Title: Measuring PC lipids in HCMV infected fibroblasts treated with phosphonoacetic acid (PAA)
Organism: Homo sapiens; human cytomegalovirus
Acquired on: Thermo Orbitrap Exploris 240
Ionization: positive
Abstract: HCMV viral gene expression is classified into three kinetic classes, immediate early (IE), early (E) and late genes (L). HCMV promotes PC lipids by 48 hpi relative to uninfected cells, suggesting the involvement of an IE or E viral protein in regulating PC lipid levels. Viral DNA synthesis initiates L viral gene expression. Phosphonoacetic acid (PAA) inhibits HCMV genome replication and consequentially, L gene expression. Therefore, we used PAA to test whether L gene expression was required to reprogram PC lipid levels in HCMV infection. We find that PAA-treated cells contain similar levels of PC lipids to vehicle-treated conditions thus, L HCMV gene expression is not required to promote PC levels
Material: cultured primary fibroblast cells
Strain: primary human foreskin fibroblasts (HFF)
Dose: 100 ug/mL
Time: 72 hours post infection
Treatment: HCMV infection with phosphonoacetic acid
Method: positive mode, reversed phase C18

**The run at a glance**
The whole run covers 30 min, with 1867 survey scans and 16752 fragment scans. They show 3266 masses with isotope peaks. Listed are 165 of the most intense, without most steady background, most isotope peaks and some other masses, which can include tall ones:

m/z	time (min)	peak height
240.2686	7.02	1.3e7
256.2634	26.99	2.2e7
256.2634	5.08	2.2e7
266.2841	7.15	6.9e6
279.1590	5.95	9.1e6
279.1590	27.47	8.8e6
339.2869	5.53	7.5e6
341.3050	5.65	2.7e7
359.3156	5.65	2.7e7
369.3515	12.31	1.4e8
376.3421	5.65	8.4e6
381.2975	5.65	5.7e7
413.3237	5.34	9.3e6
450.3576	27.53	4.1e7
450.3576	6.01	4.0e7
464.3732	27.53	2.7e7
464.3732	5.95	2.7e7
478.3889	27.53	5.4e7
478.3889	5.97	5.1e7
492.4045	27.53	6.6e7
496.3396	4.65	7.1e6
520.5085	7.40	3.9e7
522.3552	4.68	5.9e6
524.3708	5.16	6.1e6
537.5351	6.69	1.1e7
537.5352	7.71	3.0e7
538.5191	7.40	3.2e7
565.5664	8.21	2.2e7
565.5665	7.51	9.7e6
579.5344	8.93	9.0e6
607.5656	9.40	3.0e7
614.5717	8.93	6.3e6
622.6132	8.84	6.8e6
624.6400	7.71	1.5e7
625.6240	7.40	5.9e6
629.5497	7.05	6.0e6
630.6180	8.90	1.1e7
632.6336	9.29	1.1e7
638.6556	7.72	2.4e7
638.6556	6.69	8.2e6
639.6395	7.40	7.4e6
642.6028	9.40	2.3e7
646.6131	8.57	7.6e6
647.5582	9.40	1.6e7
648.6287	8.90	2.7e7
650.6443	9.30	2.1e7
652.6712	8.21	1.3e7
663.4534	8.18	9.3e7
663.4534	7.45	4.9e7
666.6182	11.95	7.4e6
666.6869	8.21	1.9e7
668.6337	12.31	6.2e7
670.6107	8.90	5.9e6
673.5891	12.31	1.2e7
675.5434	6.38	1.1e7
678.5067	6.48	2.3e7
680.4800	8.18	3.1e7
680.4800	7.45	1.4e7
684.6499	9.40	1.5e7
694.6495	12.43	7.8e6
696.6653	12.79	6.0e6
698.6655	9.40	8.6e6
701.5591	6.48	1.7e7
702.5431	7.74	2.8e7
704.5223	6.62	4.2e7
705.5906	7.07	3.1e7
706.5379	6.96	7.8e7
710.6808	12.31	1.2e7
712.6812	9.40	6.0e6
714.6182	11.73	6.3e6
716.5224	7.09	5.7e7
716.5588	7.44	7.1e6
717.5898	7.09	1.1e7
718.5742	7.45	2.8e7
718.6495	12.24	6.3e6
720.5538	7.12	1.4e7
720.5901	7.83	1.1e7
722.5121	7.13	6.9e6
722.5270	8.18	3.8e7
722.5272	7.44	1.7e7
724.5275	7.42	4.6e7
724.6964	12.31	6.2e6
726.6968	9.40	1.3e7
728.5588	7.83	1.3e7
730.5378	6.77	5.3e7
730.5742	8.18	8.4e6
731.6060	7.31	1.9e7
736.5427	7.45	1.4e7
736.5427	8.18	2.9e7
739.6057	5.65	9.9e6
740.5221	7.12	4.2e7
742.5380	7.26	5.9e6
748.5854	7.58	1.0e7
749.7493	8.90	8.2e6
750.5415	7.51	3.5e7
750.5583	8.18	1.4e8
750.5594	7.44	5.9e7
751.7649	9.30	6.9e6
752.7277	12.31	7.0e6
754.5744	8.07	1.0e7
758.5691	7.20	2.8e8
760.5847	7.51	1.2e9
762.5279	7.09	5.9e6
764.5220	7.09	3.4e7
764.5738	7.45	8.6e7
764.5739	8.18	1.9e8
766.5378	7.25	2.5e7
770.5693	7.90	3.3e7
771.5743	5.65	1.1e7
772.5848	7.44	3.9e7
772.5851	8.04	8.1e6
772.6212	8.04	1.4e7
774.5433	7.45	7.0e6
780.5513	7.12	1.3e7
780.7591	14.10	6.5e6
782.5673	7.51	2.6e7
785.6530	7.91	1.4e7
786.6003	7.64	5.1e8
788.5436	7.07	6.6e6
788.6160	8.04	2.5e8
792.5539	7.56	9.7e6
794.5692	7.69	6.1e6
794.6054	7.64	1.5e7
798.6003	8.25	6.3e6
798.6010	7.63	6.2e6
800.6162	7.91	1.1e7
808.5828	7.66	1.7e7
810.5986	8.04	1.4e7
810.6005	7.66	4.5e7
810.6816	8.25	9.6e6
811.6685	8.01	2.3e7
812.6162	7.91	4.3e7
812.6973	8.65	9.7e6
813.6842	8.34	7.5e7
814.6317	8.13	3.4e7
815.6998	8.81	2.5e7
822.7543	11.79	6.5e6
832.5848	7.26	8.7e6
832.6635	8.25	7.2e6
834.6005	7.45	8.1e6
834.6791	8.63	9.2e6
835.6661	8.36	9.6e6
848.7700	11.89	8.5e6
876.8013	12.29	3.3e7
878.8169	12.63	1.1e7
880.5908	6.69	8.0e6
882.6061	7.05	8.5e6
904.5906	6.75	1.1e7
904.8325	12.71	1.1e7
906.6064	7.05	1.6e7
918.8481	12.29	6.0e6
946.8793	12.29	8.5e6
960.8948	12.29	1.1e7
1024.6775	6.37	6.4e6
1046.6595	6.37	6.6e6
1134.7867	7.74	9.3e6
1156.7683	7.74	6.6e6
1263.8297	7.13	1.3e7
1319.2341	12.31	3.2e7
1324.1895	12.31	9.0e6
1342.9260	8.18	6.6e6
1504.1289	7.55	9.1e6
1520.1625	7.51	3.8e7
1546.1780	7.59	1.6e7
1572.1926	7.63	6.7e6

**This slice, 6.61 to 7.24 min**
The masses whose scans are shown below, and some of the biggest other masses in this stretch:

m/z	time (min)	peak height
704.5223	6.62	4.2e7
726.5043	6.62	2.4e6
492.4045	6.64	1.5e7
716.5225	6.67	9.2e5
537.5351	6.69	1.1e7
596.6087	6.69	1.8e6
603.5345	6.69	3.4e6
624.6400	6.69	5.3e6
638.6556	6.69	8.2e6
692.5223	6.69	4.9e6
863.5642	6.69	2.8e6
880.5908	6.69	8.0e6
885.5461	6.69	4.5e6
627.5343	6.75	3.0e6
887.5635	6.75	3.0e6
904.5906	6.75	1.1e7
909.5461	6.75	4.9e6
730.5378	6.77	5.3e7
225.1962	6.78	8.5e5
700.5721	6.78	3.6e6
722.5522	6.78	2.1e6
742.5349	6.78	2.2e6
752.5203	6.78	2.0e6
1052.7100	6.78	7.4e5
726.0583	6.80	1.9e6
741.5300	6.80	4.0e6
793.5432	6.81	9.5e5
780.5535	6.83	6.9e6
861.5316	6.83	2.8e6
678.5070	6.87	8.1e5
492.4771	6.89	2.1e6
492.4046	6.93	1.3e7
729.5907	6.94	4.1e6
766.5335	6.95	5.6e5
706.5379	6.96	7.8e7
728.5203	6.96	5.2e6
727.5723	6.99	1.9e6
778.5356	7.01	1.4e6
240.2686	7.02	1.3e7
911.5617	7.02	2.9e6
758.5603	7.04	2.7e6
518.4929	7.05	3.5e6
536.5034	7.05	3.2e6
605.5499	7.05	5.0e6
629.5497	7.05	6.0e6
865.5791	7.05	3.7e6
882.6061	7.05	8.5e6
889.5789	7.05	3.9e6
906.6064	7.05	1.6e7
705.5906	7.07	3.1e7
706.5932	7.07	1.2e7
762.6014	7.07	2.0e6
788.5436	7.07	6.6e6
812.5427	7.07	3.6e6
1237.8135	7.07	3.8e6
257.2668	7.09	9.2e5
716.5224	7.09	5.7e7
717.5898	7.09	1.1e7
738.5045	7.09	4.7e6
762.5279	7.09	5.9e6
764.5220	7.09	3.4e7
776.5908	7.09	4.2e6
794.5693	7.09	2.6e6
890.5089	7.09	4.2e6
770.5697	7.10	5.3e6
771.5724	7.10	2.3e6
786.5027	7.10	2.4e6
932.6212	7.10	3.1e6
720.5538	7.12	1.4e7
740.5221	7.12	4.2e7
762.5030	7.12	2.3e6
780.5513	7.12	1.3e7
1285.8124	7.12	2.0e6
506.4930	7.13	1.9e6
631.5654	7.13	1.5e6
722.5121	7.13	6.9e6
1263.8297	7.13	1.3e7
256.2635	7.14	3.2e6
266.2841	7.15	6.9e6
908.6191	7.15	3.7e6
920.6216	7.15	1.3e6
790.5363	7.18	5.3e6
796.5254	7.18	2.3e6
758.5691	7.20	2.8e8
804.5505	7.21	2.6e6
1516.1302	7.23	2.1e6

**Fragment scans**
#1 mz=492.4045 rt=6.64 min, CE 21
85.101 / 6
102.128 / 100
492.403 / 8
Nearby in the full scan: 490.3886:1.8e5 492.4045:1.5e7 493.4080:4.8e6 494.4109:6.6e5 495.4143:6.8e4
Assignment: Best ion formula, uncertain: C30H54NO4+. This scan alone may not settle the call.
Assigned peaks: 492.403: precursor; 102.128: C6H16N+; 85.101: C6H13+

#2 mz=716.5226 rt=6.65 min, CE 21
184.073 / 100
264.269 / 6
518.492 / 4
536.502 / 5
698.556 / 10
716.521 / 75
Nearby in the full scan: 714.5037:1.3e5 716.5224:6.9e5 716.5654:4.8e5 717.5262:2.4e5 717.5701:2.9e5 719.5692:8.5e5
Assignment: The ion is C39H75NO8P+. Likely class: Glycerophospholipids.
Assigned peaks: 716.521: precursor; 536.502: C34H66NO3+ (C5H9O5P lost); 518.492: C34H64NO2+ (C5H11O6P lost); 264.269: C18H34N+; 184.073: C5H15NO4P+

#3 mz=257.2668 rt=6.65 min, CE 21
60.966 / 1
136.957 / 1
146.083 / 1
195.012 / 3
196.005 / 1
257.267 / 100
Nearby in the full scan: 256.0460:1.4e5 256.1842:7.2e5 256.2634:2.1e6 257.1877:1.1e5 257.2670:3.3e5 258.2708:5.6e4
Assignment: The ion is C16H34NO+. The selected precursor is its M+1 isotope peak.

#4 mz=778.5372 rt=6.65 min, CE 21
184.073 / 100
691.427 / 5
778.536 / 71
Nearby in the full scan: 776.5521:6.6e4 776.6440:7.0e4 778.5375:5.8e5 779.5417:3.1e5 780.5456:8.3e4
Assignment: Ion C44H77NO8P+, likely [M+H]+ of C44H76NO8P; structure open. Likely class: Glycerophospholipids.
Assigned peaks: 778.536: precursor; 184.073: C5H15NO4P+

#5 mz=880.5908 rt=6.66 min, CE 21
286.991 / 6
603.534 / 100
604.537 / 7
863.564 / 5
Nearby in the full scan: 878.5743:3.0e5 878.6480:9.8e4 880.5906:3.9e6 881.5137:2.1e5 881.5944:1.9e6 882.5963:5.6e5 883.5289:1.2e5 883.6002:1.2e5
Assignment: Level 3: PI 36:2 | C45H83O13P | [M+NH4]+.
Assigned peaks: 863.564: C45H84O13P+ (NH3 lost); 603.534: C39H71O4+

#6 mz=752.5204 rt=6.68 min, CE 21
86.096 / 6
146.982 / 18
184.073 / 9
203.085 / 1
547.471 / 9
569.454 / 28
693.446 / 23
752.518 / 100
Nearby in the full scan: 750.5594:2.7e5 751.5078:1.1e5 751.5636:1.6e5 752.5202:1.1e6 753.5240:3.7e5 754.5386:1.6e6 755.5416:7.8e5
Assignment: Ion C40H76NNaO8P+, likely [M+Na]+ of C40H76NO8P; structure open. Likely class: Glycerophospholipids.
Assigned peaks: 752.518: precursor; 693.446: C37H67NaO8P+ (C3H9N lost); 547.471: C35H63O4+; 203.085: C16H11+; 146.982: C2H5NaO4P+; 86.096: C5H12N+

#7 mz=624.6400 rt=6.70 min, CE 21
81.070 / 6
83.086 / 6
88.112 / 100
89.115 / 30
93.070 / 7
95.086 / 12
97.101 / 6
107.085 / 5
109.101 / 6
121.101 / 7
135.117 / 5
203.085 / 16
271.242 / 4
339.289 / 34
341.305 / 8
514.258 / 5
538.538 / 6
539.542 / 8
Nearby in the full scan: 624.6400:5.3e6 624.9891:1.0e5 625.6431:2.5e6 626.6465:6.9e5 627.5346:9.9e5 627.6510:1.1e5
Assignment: Unassigned.

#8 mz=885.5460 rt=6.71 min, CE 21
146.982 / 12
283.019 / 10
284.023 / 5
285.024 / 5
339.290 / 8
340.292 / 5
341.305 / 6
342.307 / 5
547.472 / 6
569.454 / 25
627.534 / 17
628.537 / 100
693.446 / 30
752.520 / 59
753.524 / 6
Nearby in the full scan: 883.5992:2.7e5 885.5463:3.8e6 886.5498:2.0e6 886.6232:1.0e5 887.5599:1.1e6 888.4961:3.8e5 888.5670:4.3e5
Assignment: Comes out with scan 5, and together they fit one molecule, C45H83O13P, as [M+NH4]+ there and [M+Na]+ here. The ion is then C45H83NaO13P+.
Assigned peaks: 693.446: C37H67NaO8P+ (C8H16O5 lost); 547.472: C35H63O4+; 341.305: C21H41O3+; 339.290: C21H39O3+; 285.024: C11H9O9+; 283.019: C6H13NaO9P+; 146.982: C2H5NaO4P+

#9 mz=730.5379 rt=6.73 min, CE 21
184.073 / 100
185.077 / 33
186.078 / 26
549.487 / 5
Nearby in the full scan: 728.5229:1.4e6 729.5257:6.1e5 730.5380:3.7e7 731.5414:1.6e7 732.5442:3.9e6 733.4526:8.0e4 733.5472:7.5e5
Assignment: Comes out with scan 6, and the two masses fit one molecule, C40H76NO8P, as [M+Na]+ there and [M+H]+ here. Lipid: PC 32:2 (C40H76NO8P, [M+H]+). Only the total of carbons and double bonds is known.
Assigned peaks: 549.487: C35H65O4+ (C5H12NO4P lost); 184.073: C5H15NO4P+

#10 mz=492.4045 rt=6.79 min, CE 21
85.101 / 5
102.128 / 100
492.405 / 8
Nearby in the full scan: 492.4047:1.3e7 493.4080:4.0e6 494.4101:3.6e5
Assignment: Best ion formula, uncertain: C30H54NO4+.
Assigned peaks: 492.405: precursor; 102.128: C6H16N+; 85.101: C6H13+

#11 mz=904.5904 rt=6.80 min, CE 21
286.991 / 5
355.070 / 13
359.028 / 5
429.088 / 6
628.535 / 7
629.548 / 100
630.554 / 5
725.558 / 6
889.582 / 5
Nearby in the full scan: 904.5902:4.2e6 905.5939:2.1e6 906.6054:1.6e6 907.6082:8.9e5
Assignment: Probably PI 38:4, C47H83O13P, as [M+NH4]+. Another ion of the same compound would help confirm this.
Assigned peaks: 725.558: C42H77O9+ (C5H10NO4P lost); 629.548: C41H73O4+; 355.070: C18H13NO7+•

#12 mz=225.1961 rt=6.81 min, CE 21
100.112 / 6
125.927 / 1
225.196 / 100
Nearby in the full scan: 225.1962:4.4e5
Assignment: Ion C13H25N2O+, likely [M+H]+ of C13H24N2O; structure open. This scan alone may not settle the call.
Possible structures for C13H24N2O [M+H]+ (probability): 0.32 Dicyclohexylurea, O=C(NC1CCCCC1)NC1CCCCC1; 0.68 other
Assigned peaks: 225.196: precursor; 100.112: C6H14N+ (C7H11NO lost)

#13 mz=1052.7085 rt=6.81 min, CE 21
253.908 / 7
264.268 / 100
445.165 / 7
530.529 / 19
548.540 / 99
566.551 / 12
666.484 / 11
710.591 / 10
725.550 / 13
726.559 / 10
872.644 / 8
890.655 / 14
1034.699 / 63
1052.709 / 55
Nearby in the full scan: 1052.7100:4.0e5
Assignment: Ion C54H102NO18+, likely [M+H]+ of C54H101NO18; structure open. Likely class: Sphingolipids.
Possible structures for C54H101NO18 [M+H]+ (probability): 0.09 CCCCCCCCCCCCCC=CC(O)C(COC1OC(CO)C(OC2OC(CO)C(OC3OC(CO)C(O)C(O)C3O)C(O)C2O)C(O)C1O)NC(=O)CCCCCCCCCCCCCCCCC; 0.06 iGb3Cer d18:1/18:0, CCCCCCCCCCCCCC=CC(O)C(COC1OC(CO)C(OC2OC(CO)C(O)C(OC3OC(CO)C(O)C(O)C3O)C2O)C(O)C1O)NC(=O)CCCCCCCCCCCCCCCCC; 0.85 other
Assigned peaks: 1052.709: precursor; 1034.699: C54H100NO17+ (H2O lost); 890.655: C48H92NO13+ (C6H10O5 lost); 872.644: C48H90NO12+ (C6H12O6 lost); 710.591: C42H80NO7+; 445.165: C27H25O6+; 264.268: C18H34N+

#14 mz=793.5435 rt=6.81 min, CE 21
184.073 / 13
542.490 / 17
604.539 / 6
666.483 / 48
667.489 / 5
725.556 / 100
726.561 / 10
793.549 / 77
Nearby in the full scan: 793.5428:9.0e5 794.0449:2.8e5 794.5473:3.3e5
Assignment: Likely multiply charged ion. Another ion of the same compound would help confirm this.

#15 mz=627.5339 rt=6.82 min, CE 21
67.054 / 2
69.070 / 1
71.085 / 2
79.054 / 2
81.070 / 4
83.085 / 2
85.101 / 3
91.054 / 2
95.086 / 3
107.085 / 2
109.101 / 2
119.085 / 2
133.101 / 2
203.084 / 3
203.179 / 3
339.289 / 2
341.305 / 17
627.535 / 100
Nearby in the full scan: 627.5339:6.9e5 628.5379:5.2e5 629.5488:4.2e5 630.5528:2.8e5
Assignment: Best ion formula, uncertain: C41H71O4+.
Assigned peaks: 627.535: precursor; 341.305: C21H41O3+; 339.289: C21H39O3+; 203.179: C15H23+; 133.101: C10H13+; 119.085: C9H11+; 109.101: C8H13+; 107.085: C8H11+; 95.086: C7H11+; 91.054: C7H7+; 85.101: C6H13+; 83.085: C6H11+; 81.070: C6H9+; 79.054: C6H7+; 71.085: C5H11+; 69.070: C5H9+; 67.054: C5H7+

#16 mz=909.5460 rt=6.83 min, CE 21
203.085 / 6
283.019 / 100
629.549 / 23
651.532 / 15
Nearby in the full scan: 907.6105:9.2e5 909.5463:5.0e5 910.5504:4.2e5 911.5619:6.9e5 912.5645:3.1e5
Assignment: Appears at about the same time as scan 11, and together they fit one molecule, C47H83O13P, as [M+NH4]+ there and [M+Na]+ here. Probably PI 38:4, C47H83O13P, as [M+Na]+.
Assigned peaks: 283.019: C6H13NaO9P+; 203.085: C16H11+

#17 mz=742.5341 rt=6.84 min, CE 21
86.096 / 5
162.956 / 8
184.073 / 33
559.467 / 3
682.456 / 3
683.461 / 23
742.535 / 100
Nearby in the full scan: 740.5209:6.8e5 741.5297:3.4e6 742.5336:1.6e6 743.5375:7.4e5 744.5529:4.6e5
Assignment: Best ion formula, uncertain: C39H78NNaO8P+. Likely class: Glycerophospholipids.
Assigned peaks: 742.535: precursor; 683.461: C36H69NaO8P+ (C3H9N lost); 86.096: C5H12N+

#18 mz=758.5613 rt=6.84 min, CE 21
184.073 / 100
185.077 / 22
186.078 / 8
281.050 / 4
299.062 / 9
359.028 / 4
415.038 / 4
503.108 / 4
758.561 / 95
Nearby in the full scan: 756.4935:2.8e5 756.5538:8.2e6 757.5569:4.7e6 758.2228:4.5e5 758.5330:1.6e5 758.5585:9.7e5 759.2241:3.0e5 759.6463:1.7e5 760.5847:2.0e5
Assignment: Probably PC 34:3, C42H78NO8P, as [M+H]+. The selected precursor is its M+2 isotope peak.

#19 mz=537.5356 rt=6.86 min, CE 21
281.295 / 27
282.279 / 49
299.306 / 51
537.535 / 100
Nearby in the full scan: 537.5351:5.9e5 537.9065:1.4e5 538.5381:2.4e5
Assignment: [M+H]+ of C34H68N2O2; a weak lead is N-[2-(hexadecanoylamino)ethyl]hexadecanamide, CCCCCCCCCCCCCCCC(=O)NCCNC(=O)CCCCCCCCCCCCCCC or something close to it.
Possible structures for C34H68N2O2 [M+H]+ (probability): 0.39 N-[2-(hexadecanoylamino)ethyl]hexadecanamide, CCCCCCCCCCCCCCCC(=O)NCCNC(=O)CCCCCCCCCCCCCCC; 0.61 other
Assigned peaks: 537.535: precursor; 299.306: C18H39N2O+; 282.279: C18H36NO+; 281.295: C18H37N2+

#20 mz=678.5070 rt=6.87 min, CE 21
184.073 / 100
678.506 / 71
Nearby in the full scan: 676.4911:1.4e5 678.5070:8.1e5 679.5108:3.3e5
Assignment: A weak lead: PC 28:0, C36H72NO8P, [M+H]+. This scan alone may not settle the call.
Assigned peaks: 678.506: precursor; 184.073: C5H15NO4P+

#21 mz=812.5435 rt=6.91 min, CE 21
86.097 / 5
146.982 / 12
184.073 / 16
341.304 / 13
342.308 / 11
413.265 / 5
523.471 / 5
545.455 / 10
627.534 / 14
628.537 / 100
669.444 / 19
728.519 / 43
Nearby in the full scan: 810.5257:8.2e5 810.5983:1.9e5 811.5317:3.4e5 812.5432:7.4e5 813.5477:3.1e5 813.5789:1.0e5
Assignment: The ion is C44H79NO10P+.

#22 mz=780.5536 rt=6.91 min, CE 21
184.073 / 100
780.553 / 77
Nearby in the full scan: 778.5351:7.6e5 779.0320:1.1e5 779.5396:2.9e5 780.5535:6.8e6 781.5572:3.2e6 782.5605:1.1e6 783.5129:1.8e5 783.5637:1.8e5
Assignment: Probably PC 36:5, C44H78NO8P, as [M+H]+.
Assigned peaks: 780.553: precursor; 184.073: C5H15NO4P+

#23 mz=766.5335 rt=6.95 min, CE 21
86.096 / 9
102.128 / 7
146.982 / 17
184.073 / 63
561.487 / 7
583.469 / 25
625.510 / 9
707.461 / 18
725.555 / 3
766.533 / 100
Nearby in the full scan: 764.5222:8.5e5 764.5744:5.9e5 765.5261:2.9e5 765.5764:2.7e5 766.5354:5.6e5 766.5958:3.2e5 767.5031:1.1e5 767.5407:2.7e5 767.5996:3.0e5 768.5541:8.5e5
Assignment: Best ion formula, uncertain: C41H78NNaO8P+. Another ion of the same compound would help confirm this.
Assigned peaks: 766.533: precursor; 707.461: C38H69NaO8P+ (C3H9N lost); 146.982: C2H5NaO4P+; 102.128: C6H16N+; 86.096: C5H12N+

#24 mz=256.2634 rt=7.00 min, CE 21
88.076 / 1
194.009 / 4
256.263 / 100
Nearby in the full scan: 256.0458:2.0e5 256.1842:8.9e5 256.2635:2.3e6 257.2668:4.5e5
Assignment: The ion is C16H34NO+. Possibly formed in the source.

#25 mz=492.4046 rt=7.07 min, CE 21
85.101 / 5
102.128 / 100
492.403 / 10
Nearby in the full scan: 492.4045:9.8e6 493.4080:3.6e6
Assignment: Best ion formula, uncertain: C30H54NO4+. This scan alone may not settle the call.
Assigned peaks: 492.403: precursor; 85.101: C6H13+

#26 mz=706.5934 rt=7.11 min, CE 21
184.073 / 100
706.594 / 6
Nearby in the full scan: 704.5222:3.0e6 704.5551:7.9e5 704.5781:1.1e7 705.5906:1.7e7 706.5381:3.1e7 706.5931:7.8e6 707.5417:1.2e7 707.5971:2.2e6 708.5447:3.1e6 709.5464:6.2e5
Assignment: The ion is C39H82N2O6P+. Likely class: Sphingolipids. The selected precursor is its M+1 isotope peak. The spectrum may be mixed.

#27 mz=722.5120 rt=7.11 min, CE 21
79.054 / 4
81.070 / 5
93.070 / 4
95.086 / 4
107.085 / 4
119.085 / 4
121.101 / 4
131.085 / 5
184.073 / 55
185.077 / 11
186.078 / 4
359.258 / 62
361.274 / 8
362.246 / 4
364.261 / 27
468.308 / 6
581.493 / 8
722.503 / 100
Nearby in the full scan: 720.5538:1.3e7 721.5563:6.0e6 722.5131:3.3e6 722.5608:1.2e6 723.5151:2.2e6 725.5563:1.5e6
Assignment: Candidate ion formulas, none certain: C43H68N3O6+, score 0.16. Precursor loses C2H8NO4P to 581.493.

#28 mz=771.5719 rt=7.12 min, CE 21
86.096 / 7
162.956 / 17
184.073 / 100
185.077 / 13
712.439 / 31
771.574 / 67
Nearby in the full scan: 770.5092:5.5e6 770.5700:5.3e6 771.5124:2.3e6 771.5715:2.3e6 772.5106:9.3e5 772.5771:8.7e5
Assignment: Best ion formula, uncertain: C43H81NO8P+.

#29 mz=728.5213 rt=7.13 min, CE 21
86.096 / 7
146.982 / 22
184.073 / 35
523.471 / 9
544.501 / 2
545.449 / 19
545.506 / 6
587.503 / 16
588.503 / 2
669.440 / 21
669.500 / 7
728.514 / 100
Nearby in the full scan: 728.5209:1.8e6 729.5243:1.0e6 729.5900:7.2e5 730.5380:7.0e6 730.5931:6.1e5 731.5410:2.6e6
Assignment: Precursor loses C2H8NO4P to 587.503.

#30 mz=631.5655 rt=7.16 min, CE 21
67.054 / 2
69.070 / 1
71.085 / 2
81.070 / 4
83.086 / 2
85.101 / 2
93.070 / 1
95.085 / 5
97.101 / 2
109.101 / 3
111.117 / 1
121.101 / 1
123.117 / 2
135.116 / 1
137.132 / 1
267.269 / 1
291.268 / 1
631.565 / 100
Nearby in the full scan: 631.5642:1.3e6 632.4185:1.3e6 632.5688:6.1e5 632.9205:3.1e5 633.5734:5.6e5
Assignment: The ion is C41H75O4+. Likely class: Glycerolipids.
Assigned peaks: 631.565: precursor; 291.268: C20H35O+; 267.269: C18H35O+; 137.132: C10H17+; 135.116: C10H15+; 123.117: C9H15+; 121.101: C9H13+; 111.117: C8H15+; 109.101: C8H13+; 97.101: C7H13+; 95.085: C7H11+; 93.070: C7H9+; 85.101: C6H13+; 83.086: C6H11+; 81.070: C6H9+; 71.085: C5H11+; 69.070: C5H9+; 67.054: C5H7+

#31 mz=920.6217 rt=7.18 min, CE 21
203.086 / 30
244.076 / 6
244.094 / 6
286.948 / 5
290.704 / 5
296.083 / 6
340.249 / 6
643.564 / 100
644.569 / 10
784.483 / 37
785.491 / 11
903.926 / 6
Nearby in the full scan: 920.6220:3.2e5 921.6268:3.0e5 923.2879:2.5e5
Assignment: The ion is best explained as C48H91NO13P+.
Assigned peaks: 643.564: C42H75O4+; 244.094: C7H19NO6P+; 244.076: C17H10NO+; 203.086: C16H11+

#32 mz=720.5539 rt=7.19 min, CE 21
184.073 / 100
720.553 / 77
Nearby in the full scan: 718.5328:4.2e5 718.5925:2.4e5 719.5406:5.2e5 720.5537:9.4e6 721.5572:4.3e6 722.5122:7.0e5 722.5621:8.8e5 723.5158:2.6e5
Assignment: The ion is C39H79NO8P+. Likely class: Glycerophospholipids.
Assigned peaks: 720.553: precursor; 184.073: C5H15NO4P+

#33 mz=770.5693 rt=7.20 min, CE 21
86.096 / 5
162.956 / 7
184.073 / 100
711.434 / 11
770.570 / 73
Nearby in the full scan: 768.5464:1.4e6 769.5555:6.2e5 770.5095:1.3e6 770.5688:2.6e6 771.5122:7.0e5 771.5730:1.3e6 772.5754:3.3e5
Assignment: Best ion formula, uncertain: C43H81NO8P+.
Assigned peaks: 770.570: precursor; 184.073: C5H15NO4P+; 86.096: C5H12N+

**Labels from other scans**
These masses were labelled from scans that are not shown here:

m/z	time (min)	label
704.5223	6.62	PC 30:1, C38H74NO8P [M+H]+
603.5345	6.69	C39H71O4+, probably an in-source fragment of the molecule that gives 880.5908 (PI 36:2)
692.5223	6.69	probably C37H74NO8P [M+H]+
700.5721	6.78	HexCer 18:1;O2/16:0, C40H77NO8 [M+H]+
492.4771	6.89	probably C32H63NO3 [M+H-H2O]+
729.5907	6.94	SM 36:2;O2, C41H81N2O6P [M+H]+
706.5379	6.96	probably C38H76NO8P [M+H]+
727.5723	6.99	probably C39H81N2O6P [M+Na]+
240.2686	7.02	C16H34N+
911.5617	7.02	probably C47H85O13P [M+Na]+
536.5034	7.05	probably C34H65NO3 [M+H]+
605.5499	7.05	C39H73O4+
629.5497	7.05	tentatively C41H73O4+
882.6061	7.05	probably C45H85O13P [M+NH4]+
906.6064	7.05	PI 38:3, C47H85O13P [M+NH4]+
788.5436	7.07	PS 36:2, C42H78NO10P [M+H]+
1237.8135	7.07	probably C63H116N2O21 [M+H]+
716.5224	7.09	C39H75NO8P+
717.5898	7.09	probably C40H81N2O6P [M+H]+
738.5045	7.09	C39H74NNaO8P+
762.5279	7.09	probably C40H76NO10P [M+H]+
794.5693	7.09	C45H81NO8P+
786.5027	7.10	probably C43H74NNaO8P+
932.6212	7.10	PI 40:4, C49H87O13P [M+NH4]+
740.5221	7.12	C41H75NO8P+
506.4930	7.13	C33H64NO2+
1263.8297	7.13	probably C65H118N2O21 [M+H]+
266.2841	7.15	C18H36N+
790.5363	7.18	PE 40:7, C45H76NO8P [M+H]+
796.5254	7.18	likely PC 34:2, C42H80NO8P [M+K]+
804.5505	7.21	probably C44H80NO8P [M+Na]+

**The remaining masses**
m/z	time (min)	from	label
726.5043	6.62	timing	probably [M+Na]+ of the molecule that gives 704.5223 (PC 30:1)
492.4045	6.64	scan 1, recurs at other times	tentatively C30H54NO4+ (perhaps background, or a peak's tail)
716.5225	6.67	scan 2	C39H75NO8P+
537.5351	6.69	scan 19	tentatively N-[2-(hexadecanoylamino)ethyl]hexadecanamide or an isomer, C34H68N2O2 [M+H]+, usually a lab contaminant
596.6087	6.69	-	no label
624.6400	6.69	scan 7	no label
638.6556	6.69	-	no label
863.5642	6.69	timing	probably [M+H]+ of the molecule that gives 880.5908 (PI 36:2)
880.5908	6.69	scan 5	PI 36:2, C45H83O13P [M+NH4]+
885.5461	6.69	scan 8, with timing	probably [M+Na]+ of the molecule that gives 880.5908 (PI 36:2)
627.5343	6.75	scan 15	tentatively C41H71O4+
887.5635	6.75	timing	probably [M+H]+ of the molecule that gives 904.5906 (likely PI 38:4)
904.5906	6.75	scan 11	likely PI 38:4, C47H83O13P [M+NH4]+
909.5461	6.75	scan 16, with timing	probably [M+Na]+ of the molecule that gives 904.5906 (likely PI 38:4)
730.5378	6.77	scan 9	PC 32:2, C40H76NO8P [M+H]+
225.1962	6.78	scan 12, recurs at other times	probably C13H24N2O [M+H]+ (perhaps background, or a peak's tail)
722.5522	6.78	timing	probably [M+Na]+ of the molecule that gives 700.5721 (HexCer 18:1;O2/16:0)
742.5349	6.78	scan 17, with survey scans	probably an isotope peak of 741.5300, and not the ion that its scan alone suggests
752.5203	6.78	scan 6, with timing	probably [M+Na]+ of the molecule that gives 730.5378 (PC 32:2)
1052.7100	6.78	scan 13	probably C54H101NO18 [M+H]+
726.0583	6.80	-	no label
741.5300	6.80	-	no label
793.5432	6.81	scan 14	probably a multiply charged ion
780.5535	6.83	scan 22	likely PC 36:5, C44H78NO8P [M+H]+
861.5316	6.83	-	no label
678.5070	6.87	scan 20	tentatively PC 28:0, C36H72NO8P [M+H]+
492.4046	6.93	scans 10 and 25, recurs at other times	tentatively C30H54NO4+ (perhaps background, or a peak's tail)
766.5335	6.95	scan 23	tentatively C41H78NNaO8P+
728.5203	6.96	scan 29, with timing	probably [M+Na]+ of the molecule that gives 706.5379 (C38H76NO8P)
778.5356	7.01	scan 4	probably C44H76NO8P [M+H]+
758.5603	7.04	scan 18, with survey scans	probably an isotope peak of 756.5539
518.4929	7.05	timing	probably [M+H-H2O]+ of the molecule that gives 536.5034 (C34H65NO3)
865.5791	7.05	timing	probably [M+H]+ of the molecule that gives 882.6061 (C45H85O13P)
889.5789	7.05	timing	probably [M+H]+ of the molecule that gives 906.6064 (PI 38:3)
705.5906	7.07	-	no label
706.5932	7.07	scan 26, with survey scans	probably an isotope peak of 705.5906
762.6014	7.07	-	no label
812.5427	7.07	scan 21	probably C44H79NO10P+
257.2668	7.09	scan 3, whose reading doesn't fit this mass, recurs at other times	no label (perhaps background, or a peak's tail)
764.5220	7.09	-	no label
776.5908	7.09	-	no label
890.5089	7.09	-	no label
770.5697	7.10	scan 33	tentatively C43H81NO8P+
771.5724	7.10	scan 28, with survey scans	probably an isotope peak of 770.5697
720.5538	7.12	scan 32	C39H79NO8P+
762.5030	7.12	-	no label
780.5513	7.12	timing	probably [M+Na]+ of the molecule that gives 796.5254 (likely PC 34:2)
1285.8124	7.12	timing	probably [M+Na]+ of the molecule that gives 1263.8297 (C65H118N2O21)
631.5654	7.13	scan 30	C41H75O4+
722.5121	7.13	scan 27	no label
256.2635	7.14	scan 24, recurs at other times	probably C16H34NO+ (perhaps background, or a peak's tail)
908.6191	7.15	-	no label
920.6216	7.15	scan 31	C48H91NO13P+
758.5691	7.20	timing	probably [M+H]+ of the molecule that gives 796.5254 (likely PC 34:2)
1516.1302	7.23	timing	probably [2M+H]+ of the molecule that gives 796.5254 (likely PC 34:2)

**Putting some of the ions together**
- At 6.62 min, 2 masses probably come from one molecule, PC 30:1 (C38H74NO8P): 704.5223 [M+H]+ and 726.5043 [M+Na]+.
- At 6.69 min, 4 masses probably come from one molecule, PI 36:2 (C45H83O13P): 880.5908 [M+NH4]+, 863.5642 [M+H]+, 885.5461 [M+Na]+ and 603.5345 fragment.
- At 6.75 min, 3 masses probably come from one molecule, likely PI 38:4 (C47H83O13P): 904.5906 [M+NH4]+, 887.5635 [M+H]+ and 909.5461 [M+Na]+.
- At 6.77 min, 2 masses probably come from one molecule, PC 32:2 (C40H76NO8P): 730.5378 [M+H]+ and 752.5203 [M+Na]+.
- At 6.78 min, 2 masses probably come from one molecule, HexCer 18:1;O2/16:0 (C40H77NO8): 700.5721 [M+H]+ and 722.5522 [M+Na]+.
- At 6.96 min, 2 masses probably come from one molecule, C38H76NO8P: 706.5379 [M+H]+ and 728.5203 [M+Na]+.
- At 7.05 min, 2 masses probably come from one molecule, PI 38:3 (C47H85O13P): 906.6064 [M+NH4]+ and 889.5789 [M+H]+.
- At 7.05 min, 2 masses probably come from one molecule, C45H85O13P: 882.6061 [M+NH4]+ and 865.5791 [M+H]+.
- At 7.05 min, 2 masses probably come from one molecule, C34H65NO3: 536.5034 [M+H]+ and 518.4929 [M+H-H2O]+.
- At 7.13 min, 2 masses probably come from one molecule, C65H118N2O21: 1263.8297 [M+H]+ and 1285.8124 [M+Na]+.
- At 7.18 min, 4 masses probably come from one molecule, likely PC 34:2 (C42H80NO8P): 796.5254 [M+K]+, 758.5691 [M+H]+, 780.5513 [M+Na]+ and 1516.1302 [2M+H]+.